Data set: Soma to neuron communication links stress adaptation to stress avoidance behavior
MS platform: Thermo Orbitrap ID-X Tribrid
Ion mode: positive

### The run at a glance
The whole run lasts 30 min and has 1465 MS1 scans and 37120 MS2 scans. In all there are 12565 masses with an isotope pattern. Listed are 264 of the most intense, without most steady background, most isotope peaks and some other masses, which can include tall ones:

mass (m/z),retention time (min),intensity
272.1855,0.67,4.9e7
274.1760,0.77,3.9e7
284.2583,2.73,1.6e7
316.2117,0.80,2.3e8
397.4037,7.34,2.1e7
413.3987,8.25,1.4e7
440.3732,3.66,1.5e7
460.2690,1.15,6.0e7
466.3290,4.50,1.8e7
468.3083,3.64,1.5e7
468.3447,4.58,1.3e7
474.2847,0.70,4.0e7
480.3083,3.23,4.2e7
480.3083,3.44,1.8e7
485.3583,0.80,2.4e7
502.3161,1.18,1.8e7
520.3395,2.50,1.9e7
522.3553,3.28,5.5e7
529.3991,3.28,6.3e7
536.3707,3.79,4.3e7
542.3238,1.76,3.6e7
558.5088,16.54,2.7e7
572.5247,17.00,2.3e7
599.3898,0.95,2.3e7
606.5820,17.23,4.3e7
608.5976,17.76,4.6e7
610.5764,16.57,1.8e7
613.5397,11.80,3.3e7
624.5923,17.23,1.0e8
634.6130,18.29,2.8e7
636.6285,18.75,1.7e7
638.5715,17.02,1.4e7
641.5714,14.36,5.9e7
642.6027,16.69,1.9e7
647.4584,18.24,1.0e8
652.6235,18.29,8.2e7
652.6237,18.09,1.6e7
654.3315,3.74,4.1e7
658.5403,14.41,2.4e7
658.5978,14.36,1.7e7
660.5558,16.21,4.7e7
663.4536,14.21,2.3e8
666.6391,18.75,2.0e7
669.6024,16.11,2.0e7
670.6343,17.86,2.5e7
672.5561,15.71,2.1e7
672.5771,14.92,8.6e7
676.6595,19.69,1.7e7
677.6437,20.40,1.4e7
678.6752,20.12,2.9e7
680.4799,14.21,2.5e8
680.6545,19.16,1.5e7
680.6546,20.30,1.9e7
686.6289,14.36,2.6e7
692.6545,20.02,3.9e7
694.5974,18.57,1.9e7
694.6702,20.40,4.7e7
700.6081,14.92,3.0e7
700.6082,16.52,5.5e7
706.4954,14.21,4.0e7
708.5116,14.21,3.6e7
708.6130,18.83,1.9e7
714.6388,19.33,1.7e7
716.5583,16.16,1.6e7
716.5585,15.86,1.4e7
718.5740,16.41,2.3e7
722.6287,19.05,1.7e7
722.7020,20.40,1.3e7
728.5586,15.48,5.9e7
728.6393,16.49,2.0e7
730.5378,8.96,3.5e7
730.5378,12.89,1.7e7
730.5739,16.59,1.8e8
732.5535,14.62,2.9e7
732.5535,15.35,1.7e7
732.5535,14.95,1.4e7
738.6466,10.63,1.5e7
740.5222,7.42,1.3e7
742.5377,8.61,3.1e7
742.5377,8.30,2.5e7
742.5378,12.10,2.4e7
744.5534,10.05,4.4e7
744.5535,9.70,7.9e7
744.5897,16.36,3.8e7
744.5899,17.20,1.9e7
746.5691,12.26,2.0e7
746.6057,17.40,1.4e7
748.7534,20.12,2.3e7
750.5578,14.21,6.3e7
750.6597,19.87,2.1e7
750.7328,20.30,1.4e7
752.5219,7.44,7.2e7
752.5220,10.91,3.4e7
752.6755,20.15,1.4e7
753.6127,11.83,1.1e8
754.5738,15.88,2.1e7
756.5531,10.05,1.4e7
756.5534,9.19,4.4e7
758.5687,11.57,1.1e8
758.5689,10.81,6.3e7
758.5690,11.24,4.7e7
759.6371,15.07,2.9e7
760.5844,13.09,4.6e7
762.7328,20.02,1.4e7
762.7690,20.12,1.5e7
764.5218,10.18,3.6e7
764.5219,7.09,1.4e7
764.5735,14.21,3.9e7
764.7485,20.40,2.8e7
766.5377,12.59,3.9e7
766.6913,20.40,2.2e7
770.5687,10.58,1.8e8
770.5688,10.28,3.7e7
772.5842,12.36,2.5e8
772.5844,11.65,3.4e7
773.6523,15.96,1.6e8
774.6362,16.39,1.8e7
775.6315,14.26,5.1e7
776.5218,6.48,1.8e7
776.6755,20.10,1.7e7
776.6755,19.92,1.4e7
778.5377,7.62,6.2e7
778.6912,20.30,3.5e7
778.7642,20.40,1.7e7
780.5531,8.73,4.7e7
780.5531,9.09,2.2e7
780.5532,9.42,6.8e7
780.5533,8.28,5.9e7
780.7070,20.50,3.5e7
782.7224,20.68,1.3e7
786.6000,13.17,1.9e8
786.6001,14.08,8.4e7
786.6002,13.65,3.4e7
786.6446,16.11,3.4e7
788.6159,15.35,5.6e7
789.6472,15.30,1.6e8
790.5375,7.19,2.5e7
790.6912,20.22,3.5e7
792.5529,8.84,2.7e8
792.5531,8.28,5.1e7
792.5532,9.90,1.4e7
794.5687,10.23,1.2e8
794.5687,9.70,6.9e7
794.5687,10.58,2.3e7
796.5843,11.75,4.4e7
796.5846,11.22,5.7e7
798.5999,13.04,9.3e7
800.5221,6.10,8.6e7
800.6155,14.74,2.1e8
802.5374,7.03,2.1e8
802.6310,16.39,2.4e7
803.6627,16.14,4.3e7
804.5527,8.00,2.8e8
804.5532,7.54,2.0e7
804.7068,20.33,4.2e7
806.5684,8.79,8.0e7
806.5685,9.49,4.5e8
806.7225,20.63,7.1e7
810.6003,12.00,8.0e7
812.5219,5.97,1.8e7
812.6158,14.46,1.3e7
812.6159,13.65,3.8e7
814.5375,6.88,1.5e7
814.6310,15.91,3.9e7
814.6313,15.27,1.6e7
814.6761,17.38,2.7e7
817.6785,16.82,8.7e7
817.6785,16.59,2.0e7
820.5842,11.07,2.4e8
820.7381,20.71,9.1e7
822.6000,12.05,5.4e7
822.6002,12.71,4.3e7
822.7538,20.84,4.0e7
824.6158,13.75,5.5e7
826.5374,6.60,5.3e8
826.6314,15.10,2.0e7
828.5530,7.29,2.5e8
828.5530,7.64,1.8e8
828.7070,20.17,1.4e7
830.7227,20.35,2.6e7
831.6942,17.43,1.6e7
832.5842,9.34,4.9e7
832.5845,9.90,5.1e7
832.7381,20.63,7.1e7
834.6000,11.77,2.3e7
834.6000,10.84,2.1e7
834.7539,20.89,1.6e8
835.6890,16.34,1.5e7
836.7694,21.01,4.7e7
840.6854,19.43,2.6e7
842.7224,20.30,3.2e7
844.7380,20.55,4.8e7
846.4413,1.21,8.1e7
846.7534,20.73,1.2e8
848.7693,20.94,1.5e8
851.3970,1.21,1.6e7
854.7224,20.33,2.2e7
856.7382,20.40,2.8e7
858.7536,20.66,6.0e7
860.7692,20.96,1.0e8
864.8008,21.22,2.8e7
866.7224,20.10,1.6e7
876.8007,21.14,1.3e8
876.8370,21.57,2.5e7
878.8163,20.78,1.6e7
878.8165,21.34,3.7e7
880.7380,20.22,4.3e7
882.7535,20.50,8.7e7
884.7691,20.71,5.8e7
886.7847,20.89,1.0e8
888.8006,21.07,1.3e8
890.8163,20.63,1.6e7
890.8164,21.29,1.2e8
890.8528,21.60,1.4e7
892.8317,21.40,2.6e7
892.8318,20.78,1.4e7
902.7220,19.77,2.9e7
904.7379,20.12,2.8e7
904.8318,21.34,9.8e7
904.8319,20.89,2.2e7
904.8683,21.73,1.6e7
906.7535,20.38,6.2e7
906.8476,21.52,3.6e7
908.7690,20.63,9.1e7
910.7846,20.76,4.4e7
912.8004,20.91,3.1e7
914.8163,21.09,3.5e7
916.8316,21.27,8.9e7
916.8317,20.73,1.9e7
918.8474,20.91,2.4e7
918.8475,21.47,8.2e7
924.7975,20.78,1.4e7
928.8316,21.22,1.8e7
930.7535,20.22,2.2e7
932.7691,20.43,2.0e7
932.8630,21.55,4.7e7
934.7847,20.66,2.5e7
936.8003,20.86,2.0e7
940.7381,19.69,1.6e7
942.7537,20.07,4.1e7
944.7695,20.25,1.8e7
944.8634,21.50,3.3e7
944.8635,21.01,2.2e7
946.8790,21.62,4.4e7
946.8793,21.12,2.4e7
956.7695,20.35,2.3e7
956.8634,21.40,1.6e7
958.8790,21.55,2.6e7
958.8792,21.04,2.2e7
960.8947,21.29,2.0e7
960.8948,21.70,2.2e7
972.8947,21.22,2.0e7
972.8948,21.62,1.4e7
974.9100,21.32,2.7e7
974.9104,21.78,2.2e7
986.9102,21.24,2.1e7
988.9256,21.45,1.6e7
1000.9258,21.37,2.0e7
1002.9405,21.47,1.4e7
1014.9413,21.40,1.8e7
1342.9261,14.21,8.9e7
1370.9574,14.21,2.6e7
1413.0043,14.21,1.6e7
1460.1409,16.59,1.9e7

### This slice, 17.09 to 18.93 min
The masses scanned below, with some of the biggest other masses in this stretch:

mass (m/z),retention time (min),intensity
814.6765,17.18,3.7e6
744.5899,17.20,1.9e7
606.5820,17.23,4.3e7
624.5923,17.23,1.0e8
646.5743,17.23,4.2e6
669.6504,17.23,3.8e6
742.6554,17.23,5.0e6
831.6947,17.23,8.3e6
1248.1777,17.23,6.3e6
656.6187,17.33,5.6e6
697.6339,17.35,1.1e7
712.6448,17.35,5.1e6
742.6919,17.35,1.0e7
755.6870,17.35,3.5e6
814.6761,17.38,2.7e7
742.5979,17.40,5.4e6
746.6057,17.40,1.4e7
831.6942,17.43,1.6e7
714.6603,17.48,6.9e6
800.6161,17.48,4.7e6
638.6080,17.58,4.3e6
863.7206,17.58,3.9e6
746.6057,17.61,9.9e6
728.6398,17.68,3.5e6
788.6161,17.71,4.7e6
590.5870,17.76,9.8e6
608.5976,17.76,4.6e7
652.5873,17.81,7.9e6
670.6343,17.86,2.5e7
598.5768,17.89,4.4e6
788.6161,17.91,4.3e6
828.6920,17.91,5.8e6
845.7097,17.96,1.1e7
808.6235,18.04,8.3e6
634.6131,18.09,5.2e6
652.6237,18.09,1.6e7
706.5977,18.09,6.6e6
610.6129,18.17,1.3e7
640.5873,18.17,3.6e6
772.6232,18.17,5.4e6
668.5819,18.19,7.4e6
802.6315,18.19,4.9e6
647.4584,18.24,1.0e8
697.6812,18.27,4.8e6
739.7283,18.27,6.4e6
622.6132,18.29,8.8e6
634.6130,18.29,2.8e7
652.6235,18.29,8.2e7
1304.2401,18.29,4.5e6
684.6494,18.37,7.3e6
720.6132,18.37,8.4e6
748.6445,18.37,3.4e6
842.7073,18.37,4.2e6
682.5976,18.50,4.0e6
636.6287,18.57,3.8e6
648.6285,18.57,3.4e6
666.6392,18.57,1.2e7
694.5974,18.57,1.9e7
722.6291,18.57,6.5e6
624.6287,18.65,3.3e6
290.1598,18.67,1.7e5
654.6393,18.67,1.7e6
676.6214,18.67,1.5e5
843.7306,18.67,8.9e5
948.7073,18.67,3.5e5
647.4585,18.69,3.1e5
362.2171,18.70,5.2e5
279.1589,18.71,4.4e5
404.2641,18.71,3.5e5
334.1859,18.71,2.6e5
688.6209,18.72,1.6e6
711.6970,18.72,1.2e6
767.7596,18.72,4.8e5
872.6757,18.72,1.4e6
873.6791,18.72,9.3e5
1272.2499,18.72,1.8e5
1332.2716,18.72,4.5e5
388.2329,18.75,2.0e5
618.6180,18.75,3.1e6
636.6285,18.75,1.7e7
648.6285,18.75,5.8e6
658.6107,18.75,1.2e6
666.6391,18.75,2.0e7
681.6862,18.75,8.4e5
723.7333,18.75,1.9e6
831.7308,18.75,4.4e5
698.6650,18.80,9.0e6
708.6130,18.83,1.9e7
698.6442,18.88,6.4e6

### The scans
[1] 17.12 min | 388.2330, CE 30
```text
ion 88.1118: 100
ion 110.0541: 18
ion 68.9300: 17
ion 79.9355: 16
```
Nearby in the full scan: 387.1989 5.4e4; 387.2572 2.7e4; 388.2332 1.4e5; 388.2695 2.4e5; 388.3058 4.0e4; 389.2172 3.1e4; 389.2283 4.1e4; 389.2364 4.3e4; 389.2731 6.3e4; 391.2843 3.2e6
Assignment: Ion formula probably C19H34NO7+. This ion alone may not settle the call. The spectrum may be mixed.
Annotated peaks:
- m/z 88.1118 C5H14N+

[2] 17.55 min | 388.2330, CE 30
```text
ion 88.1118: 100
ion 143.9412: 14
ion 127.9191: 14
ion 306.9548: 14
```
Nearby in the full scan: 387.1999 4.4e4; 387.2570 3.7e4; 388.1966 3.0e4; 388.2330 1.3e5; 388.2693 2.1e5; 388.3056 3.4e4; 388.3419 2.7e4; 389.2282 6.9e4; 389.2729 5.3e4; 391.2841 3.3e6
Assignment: Ion formula probably C19H34NO7+. This ion alone may not settle the call. The spectrum may be mixed.
Annotated peaks:
- m/z 88.1118 C5H14N+

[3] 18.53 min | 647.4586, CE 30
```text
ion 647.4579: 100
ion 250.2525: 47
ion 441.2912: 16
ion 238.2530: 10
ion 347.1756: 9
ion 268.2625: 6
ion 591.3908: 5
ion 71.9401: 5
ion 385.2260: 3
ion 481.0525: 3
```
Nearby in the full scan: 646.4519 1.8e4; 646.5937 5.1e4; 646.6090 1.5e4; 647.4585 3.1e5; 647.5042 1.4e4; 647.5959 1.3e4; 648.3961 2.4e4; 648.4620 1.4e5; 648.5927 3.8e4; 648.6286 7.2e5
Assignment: Ion formula probably C42H64O3P+. This scan alone may not settle the call.

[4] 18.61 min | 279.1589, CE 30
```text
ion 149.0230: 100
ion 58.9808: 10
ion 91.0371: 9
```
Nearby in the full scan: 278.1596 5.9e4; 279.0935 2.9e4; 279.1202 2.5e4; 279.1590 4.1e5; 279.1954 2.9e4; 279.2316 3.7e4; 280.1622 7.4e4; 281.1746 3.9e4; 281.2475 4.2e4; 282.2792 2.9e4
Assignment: C16H23O4+; most likely C16H22O4 as [M+H]+. No structure assigned. Class: Benzene and substituted derivatives.
Annotated peaks:
- m/z 149.0230 C8H5O3+

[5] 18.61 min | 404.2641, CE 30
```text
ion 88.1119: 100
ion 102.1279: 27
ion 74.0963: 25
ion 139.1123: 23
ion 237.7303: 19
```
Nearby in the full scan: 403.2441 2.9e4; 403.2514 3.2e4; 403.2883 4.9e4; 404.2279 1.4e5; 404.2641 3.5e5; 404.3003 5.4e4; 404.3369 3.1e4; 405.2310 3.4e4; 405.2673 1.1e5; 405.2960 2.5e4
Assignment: Ion formula probably C20H38NO7+.
Annotated peaks:
- m/z 74.0963 C4H12N+
- m/z 88.1119 C5H14N+
- m/z 102.1279 C6H16N+
- m/z 139.1123 C9H15O+

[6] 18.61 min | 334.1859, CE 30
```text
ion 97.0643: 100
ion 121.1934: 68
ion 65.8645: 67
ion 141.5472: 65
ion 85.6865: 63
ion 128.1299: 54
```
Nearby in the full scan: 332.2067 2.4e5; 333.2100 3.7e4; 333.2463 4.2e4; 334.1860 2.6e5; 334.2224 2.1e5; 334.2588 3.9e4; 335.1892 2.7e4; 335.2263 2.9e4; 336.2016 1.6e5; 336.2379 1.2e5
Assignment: Ion formula probably C15H28NO7+. This scan alone may not settle the call. Much of the strong signal is not assigned to this ion.

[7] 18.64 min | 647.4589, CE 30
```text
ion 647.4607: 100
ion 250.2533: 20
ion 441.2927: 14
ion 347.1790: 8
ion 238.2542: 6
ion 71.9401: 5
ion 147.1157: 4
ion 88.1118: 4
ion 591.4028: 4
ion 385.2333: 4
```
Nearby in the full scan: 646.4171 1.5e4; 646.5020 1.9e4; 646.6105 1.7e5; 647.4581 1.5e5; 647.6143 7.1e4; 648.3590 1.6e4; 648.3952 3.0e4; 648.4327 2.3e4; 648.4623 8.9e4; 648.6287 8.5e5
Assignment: C42H64O3P+; most likely C42H63O3P as [M+H]+. No structure assigned.

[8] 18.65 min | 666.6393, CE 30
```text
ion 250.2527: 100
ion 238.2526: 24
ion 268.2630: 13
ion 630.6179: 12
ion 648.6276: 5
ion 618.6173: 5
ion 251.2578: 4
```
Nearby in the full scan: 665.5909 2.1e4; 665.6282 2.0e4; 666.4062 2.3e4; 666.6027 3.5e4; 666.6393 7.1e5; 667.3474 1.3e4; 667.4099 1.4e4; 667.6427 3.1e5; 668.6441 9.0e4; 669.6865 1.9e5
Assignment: Likely the lipid Cer 42:1;O3 (C42H83NO4, [M+H]+).
Annotated peaks:
- m/z 238.2526 C16H32N+
- m/z 250.2527 C17H32N+
- m/z 268.2630 C17H34NO+
- m/z 618.6173 C41H80NO2+ (loss of CH4O2)
- m/z 630.6179 C42H80NO2+ (loss of 2 H2O)
- m/z 648.6276 C42H82NO3+ (loss of H2O)

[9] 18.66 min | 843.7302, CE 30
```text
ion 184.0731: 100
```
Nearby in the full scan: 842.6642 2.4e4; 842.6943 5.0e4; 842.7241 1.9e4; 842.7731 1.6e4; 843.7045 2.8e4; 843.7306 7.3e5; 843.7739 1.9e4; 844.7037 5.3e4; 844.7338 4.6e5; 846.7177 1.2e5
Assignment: [M+H]+ of SM 44:1;O2, C49H99N2O6P.
Annotated peaks:
- m/z 184.0731 C5H15NO4P+

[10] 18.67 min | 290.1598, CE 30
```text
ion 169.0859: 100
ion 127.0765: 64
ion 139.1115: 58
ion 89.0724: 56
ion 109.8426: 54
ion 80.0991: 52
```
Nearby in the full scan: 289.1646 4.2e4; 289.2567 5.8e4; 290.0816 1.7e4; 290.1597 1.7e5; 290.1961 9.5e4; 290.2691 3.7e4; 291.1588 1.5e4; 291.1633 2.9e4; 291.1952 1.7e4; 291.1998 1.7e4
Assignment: Ion formula probably C13H24NO6+. This scan alone may not settle the call.

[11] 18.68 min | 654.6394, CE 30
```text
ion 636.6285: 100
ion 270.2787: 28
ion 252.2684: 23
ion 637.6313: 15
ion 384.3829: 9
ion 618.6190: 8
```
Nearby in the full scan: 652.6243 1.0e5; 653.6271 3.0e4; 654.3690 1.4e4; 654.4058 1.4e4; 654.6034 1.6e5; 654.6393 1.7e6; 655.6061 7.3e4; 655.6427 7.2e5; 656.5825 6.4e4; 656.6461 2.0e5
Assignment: C41H84NO4+; most likely C41H83NO4 as [M+H]+. No structure assigned. Class: Sphingolipids.
Annotated peaks:
- m/z 252.2684 C17H34N+
- m/z 270.2787 C17H36NO+
- m/z 384.3829 C24H50NO2+
- m/z 636.6285 C41H82NO3+ (loss of H2O)

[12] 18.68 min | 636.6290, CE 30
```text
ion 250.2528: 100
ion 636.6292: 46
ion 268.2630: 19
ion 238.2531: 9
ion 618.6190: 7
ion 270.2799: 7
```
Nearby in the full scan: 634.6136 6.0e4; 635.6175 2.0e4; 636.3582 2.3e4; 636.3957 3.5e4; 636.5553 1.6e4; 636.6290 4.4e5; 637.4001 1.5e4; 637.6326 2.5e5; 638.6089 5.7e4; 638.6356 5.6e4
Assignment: C41H82NO3+; most likely C41H81NO3 as [M+H]+. No structure assigned. Class: Sphingolipids.
Annotated peaks:
- m/z 238.2531 C16H32N+
- m/z 250.2528 C17H32N+
- m/z 268.2630 C17H34NO+
- m/z 636.6292 C41H82NO3+ (precursor)

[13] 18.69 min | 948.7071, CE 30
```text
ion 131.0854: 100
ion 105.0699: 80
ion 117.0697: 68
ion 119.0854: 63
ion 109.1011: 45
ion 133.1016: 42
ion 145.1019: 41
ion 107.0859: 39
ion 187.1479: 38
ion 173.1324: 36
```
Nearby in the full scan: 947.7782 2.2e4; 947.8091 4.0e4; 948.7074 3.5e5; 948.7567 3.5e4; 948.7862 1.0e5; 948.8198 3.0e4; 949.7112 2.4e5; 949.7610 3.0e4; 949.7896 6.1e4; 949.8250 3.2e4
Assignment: C62H94NO6+; most likely C62H90O6 as [M+NH4]+. No structure assigned. Class: Glycerolipids. This scan alone may not settle the call.
Annotated peaks:
- m/z 105.0699 C8H9+
- m/z 107.0859 C8H11+
- m/z 109.1011 C8H13+
- m/z 117.0697 C9H9+
- m/z 119.0854 C9H11+
- m/z 131.0854 C10H11+
- m/z 133.1016 C10H13+
- m/z 173.1324 C13H17+
- m/z 187.1479 C14H19+

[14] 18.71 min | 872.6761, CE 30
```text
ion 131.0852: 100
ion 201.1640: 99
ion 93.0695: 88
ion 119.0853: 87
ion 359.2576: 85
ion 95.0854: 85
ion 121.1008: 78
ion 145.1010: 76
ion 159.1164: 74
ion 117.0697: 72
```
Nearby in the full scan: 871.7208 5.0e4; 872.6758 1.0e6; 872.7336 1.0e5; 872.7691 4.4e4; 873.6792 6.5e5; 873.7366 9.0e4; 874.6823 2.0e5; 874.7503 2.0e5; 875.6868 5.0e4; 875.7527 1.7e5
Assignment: Level 4: C56H90NO6+.
Annotated peaks:
- m/z 93.0695 C7H9+
- m/z 95.0854 C7H11+
- m/z 117.0697 C9H9+
- m/z 119.0853 C9H11+
- m/z 121.1008 C9H13+
- m/z 131.0852 C10H11+
- m/z 145.1010 C11H13+
- m/z 159.1164 C12H15+
- m/z 201.1640 C15H21+
- m/z 359.2576 C23H35O3+

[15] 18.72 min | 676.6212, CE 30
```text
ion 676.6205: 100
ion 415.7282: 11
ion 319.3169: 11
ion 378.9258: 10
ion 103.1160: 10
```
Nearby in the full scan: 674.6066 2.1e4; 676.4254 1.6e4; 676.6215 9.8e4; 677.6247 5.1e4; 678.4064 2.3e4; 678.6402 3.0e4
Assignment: Elutes with scan 11, and the two masses fit one molecule, C41H83NO4, as [M+H]+ there and [M+Na]+ here. That would make the ion C41H83NNaO4+.

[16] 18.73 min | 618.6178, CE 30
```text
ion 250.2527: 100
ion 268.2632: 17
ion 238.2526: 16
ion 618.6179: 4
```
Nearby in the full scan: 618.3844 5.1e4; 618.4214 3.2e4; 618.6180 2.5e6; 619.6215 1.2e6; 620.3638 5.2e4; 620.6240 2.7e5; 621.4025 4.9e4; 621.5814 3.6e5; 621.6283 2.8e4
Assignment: Elutes with scan 12, and the two masses fit one molecule, C41H81NO3, as [M+H]+ there and [M+H-H2O]+ here. That would make the ion C41H80NO2+.
Annotated peaks:
- m/z 238.2526 C16H32N+
- m/z 250.2527 C17H32N+
- m/z 268.2632 C17H34NO+
- m/z 618.6179 C41H80NO2+ (precursor)

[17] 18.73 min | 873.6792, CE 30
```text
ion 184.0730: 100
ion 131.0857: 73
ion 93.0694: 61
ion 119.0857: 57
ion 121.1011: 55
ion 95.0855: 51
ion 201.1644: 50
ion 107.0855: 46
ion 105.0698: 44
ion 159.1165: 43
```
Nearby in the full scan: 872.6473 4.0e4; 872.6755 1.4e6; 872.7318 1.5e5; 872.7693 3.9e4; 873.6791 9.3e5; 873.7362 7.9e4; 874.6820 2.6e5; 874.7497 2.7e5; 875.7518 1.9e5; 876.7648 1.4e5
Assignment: Fragments with one fitting formula: 159.1165 C12H15+, 131.0857 C10H11+, 121.1011 C9H13+, 119.0857 C9H11+, 107.0855 C8H11+, 105.0698 C8H9+, 95.0855 C7H11+, 93.0694 C7H9+.

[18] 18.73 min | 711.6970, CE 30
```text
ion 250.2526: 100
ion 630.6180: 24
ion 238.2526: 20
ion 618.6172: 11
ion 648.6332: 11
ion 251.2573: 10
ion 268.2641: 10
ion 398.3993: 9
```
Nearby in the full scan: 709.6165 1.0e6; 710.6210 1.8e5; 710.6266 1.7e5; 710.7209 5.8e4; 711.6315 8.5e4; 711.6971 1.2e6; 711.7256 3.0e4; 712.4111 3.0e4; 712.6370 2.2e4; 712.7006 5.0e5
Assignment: The ion is C44H91N2O4+.
Annotated peaks:
- m/z 238.2526 C16H32N+
- m/z 250.2526 C17H32N+
- m/z 398.3993 C25H52NO2+
- m/z 618.6172 C41H80NO2+
- m/z 630.6180 C42H80NO2+

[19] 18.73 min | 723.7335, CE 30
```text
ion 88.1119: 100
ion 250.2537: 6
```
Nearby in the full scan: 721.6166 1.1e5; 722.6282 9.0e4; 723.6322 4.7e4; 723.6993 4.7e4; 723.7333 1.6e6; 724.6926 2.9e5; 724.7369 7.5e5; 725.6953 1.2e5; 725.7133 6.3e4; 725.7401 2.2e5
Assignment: Fragments with one fitting formula: 88.1119 C5H14N+. Tentative formulas, best first: C46H95N2O3+, score 0.75. The first would be C46H94N2O3 as [M+H]+.

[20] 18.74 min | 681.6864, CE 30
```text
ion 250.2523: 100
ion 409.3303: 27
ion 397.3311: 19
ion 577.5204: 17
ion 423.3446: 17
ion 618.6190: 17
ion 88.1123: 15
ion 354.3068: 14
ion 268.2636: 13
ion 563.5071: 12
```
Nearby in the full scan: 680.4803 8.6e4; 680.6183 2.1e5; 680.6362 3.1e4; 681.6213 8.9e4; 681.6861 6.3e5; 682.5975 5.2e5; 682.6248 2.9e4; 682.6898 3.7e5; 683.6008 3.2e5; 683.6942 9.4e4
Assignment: Ion formula probably C43H89N2O3+. This scan alone may not settle the call.

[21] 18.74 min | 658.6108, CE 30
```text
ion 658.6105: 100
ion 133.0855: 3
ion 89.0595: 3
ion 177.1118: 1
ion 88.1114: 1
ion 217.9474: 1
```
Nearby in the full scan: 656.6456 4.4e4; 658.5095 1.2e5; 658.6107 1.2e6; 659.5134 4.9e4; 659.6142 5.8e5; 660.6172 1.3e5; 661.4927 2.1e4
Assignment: Comes out with scan 12, and together they fit one molecule, C41H81NO3, as [M+H]+ there and [M+Na]+ here. A weak lead: Cer 41:1;O2, C41H81NO3, [M+Na]+.
Annotated peaks:
- m/z 88.1114 C5H14N+
- m/z 658.6105 C41H81NNaO3+ (precursor)

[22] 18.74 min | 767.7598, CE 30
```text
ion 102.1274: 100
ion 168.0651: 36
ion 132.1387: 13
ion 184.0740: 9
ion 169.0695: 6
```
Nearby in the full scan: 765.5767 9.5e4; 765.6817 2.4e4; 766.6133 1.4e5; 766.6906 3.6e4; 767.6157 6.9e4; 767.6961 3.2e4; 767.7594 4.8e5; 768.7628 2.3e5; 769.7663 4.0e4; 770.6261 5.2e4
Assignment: Fragments with one fitting formula: 168.0651 C8H10NO3+, 102.1274 C6H16N+.

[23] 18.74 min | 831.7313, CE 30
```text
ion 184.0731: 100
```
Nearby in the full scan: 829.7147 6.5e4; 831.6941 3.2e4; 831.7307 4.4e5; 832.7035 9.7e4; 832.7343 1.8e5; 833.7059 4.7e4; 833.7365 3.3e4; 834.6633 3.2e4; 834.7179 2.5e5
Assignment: Likely the lipid SM 43:0;O2 (C48H99N2O6P, [M+H]+).
Annotated peaks:
- m/z 184.0731 C5H15NO4P+

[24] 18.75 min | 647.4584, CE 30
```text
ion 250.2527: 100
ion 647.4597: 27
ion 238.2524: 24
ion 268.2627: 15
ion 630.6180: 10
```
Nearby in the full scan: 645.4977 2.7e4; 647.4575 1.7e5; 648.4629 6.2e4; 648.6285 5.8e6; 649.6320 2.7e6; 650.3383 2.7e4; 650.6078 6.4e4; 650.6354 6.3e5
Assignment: Ion formula probably C42H64O3P+. This scan alone may not settle the call. Much of the strong signal is not assigned to this ion.

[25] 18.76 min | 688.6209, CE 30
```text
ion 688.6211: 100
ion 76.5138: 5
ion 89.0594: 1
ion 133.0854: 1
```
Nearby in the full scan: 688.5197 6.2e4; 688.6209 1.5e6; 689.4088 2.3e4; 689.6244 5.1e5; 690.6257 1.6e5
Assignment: Elutes with scan 8, and together they fit one molecule, C42H83NO4, as [M+H]+ there and [M+Na]+ here. The ion is then C42H83NNaO4+.

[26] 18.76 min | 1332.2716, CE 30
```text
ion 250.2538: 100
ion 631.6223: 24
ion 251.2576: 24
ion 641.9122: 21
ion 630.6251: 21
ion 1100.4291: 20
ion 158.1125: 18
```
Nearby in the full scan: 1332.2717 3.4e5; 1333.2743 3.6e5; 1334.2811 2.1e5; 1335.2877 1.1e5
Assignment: Elutes with scan 8, and the two masses fit one molecule, C42H83NO4, as [M+H]+ there and [2M+H]+ here. That would make the ion C84H167N2O8+.

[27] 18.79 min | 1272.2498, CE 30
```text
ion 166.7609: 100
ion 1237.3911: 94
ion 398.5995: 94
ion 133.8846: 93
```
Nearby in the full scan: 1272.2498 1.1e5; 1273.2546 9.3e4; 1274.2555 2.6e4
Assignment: Ion formula probably C82H163N2O6+. This ion alone may not settle the call. Much of the strong signal is not assigned to this ion.

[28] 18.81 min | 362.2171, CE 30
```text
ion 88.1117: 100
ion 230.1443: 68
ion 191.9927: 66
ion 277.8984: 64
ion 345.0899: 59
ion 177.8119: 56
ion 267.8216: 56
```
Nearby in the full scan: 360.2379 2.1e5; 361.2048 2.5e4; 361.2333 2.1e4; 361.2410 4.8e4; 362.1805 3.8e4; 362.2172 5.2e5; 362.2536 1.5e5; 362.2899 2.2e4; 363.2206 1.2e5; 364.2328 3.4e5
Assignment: Ion formula probably C17H32NO7+. This scan alone may not settle the call. Much of the strong signal is not assigned to this ion.

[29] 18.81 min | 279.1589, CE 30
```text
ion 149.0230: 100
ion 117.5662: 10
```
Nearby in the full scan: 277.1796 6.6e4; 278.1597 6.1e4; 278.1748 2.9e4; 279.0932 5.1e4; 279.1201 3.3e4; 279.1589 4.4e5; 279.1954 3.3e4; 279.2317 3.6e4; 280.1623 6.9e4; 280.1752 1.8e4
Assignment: The ion is C16H23O4+. Class: Benzene and substituted derivatives. This scan alone may not settle the call.
Ranked candidates for C16H22O4 [M+H]+:
- Dibutyl phthalate, CCCCOC(=O)c1ccccc1C(=O)OCCCC, p=29%
- Diisobutyl phthalate, CC(C)COC(=O)c1ccccc1C(=O)OCC(C)C, p=9%
- Octyl hydrogen phthalate, CCCCCCCCOC(=O)c1ccccc1C(=O)O, p=6%
- 2-(2-methylheptoxycarbonyl)benzoic acid, CCCCCC(C)COC(=O)c1ccccc1C(=O)O, p=3%
- none of these, p=53%
Annotated peaks:
- m/z 149.0230 C8H5O3+

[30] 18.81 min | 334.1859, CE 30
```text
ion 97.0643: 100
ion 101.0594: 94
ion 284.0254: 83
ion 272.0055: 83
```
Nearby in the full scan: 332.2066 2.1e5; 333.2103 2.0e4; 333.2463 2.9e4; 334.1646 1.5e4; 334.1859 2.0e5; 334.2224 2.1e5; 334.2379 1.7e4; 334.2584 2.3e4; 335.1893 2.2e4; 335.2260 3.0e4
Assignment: Ion formula probably C15H28NO7+. This scan alone may not settle the call. The spectrum may be mixed.
Annotated peaks:
- m/z 97.0643 C6H9O+
- m/z 101.0594 C5H9O2+

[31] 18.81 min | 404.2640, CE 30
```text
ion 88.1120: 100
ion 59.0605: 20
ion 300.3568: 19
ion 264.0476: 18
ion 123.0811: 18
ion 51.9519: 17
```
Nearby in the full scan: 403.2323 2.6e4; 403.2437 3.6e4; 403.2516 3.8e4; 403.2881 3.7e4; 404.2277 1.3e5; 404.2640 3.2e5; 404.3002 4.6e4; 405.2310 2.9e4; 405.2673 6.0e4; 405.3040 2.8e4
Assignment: Ion formula probably C20H38NO7+. This scan alone may not settle the call.
Annotated peaks:
- m/z 88.1120 C5H14N+
- m/z 123.0811 C8H11O+

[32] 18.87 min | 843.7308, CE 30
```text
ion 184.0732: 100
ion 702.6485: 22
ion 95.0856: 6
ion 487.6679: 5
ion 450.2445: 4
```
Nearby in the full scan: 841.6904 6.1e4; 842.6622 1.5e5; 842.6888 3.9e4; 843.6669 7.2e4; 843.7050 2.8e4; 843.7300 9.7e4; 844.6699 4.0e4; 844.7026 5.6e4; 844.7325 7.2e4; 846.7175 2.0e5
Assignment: [M+H]+ of SM 44:1;O2, C49H99N2O6P.
Annotated peaks:
- m/z 95.0856 C7H11+
- m/z 184.0732 C5H15NO4P+

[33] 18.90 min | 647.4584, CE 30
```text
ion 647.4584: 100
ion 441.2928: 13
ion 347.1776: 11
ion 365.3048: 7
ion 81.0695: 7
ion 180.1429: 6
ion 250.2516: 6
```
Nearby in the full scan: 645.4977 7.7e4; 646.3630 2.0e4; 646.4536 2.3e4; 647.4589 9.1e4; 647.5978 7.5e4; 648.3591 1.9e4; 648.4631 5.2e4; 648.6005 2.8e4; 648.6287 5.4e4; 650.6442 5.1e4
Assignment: Ion formula probably C42H64O3P+.

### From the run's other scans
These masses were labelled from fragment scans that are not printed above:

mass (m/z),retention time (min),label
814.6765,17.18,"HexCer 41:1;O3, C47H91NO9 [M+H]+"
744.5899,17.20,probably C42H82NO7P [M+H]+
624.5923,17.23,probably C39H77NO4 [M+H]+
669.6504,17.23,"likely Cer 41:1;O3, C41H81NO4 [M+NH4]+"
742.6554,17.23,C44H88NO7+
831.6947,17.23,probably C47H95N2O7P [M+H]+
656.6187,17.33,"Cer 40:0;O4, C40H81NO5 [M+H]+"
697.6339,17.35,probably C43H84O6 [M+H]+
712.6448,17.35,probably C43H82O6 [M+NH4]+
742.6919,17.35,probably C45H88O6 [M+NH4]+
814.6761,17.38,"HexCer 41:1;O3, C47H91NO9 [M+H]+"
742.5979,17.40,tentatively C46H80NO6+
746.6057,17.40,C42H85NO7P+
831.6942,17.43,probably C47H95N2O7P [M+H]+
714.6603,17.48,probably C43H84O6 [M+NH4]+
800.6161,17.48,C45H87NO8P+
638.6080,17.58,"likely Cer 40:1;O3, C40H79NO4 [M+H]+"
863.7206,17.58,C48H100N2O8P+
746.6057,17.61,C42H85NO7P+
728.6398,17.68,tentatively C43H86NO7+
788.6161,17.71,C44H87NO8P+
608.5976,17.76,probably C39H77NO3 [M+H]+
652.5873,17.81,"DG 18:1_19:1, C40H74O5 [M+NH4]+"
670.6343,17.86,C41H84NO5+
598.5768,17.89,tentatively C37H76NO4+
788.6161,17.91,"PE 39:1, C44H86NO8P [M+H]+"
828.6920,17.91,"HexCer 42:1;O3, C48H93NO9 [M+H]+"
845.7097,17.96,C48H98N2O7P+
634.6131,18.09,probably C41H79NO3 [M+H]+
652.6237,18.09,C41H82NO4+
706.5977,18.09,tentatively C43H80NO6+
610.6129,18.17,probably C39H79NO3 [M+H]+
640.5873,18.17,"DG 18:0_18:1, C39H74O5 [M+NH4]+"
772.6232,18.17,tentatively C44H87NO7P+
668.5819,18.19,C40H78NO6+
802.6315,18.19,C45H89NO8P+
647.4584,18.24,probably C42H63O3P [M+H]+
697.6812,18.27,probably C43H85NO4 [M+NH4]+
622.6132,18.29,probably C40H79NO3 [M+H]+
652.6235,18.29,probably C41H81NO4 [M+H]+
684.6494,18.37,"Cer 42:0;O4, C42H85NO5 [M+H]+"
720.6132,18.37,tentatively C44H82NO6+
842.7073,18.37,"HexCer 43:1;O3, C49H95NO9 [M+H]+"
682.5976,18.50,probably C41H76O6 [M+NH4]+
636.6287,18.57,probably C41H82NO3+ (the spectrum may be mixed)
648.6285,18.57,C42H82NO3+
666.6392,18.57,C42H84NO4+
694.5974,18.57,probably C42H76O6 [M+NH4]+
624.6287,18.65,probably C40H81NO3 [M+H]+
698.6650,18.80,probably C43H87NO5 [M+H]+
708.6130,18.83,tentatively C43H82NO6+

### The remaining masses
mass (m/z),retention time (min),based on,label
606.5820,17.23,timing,probably [M+H-H2O]+ of the molecule that gives 624.5923 (C39H77NO4)
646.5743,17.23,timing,probably [M+Na]+ of the molecule that gives 624.5923 (C39H77NO4)
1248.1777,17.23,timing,probably [2M+H]+ of the molecule that gives 624.5923 (C39H77NO4)
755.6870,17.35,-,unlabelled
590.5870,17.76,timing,probably [M+H-H2O]+ of the molecule that gives 608.5976 (C39H77NO3)
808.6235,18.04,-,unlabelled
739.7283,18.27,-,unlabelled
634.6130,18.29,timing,probably [M+H-H2O]+ of the molecule that gives 652.6235 (C41H81NO4)
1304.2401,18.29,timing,probably [2M+H]+ of the molecule that gives 652.6235 (C41H81NO4)
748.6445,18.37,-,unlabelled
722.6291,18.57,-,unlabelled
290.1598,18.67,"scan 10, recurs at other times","tentatively C13H24NO6+ (perhaps background, or a peak's tail)"
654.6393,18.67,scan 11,probably C41H83NO4 [M+H]+
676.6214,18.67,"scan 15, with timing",probably [M+Na]+ of the molecule that gives 654.6393 (C41H83NO4)
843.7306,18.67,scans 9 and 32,"SM 44:1;O2, C49H99N2O6P [M+H]+"
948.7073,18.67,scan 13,probably C62H90O6 [M+NH4]+
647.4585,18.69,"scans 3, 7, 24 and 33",probably C42H63O3P [M+H]+
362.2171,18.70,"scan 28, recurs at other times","tentatively C17H32NO7+ (the spectrum may be mixed) (perhaps background, or a peak's tail)"
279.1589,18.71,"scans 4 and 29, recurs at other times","probably C16H22O4 [M+H]+ (perhaps background, or a peak's tail)"
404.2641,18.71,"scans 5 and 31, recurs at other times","tentatively C20H38NO7+ (perhaps background, or a peak's tail)"
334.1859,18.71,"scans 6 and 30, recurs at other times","tentatively C15H28NO7+ (the spectrum may be mixed) (perhaps background, or a peak's tail)"
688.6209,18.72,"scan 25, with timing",probably [M+Na]+ of the molecule that gives 666.6391 (likely Cer 42:1;O3)
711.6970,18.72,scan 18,C44H91N2O4+
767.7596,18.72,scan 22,unlabelled
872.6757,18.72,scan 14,C56H90NO6+
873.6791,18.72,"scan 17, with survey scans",probably an isotope peak of 872.6757
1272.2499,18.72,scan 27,tentatively C82H163N2O6+ (the spectrum may be mixed)
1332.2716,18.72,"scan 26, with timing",probably [2M+H]+ of the molecule that gives 666.6391 (likely Cer 42:1;O3)
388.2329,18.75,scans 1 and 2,tentatively C19H34NO7+ (the spectrum may be mixed)
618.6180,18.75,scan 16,C41H80NO2+
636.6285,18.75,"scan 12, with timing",probably [M+H]+ of the molecule that gives 658.6107 (tentatively Cer 41:1;O2)
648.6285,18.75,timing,probably [M+H-H2O]+ of the molecule that gives 666.6391 (likely Cer 42:1;O3)
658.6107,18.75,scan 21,"tentatively Cer 41:1;O2, C41H81NO3 [M+Na]+"
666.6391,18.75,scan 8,"likely Cer 42:1;O3, C42H83NO4 [M+H]+"
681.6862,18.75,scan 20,tentatively C43H89N2O3+
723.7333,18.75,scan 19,unlabelled
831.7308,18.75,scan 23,"likely SM 43:0;O2, C48H99N2O6P [M+H]+"
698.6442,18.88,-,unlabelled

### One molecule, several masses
- At 17.23 min, 4 masses probably come from one molecule, C39H77NO4: 624.5923 [M+H]+, 646.5743 [M+Na]+, 606.5820 [M+H-H2O]+ and 1248.1777 [2M+H]+.
- At 17.76 min, 2 masses probably come from one molecule, C39H77NO3: 608.5976 [M+H]+ and 590.5870 [M+H-H2O]+.
- At 18.29 min, 3 masses probably come from one molecule, C41H81NO4: 652.6235 [M+H]+, 634.6130 [M+H-H2O]+ and 1304.2401 [2M+H]+.
- At 18.67 min, 2 masses probably come from one molecule, C41H83NO4: 654.6393 [M+H]+ and 676.6214 [M+Na]+.
- At 18.75 min, 4 masses probably come from one molecule, likely Cer 42:1;O3 (C42H83NO4): 666.6391 [M+H]+, 688.6209 [M+Na]+, 648.6285 [M+H-H2O]+ and 1332.2716 [2M+H]+.
- At 18.75 min, 2 masses probably come from one molecule, tentatively Cer 41:1;O2 (C41H81NO3): 658.6107 [M+Na]+ and 636.6285 [M+H]+.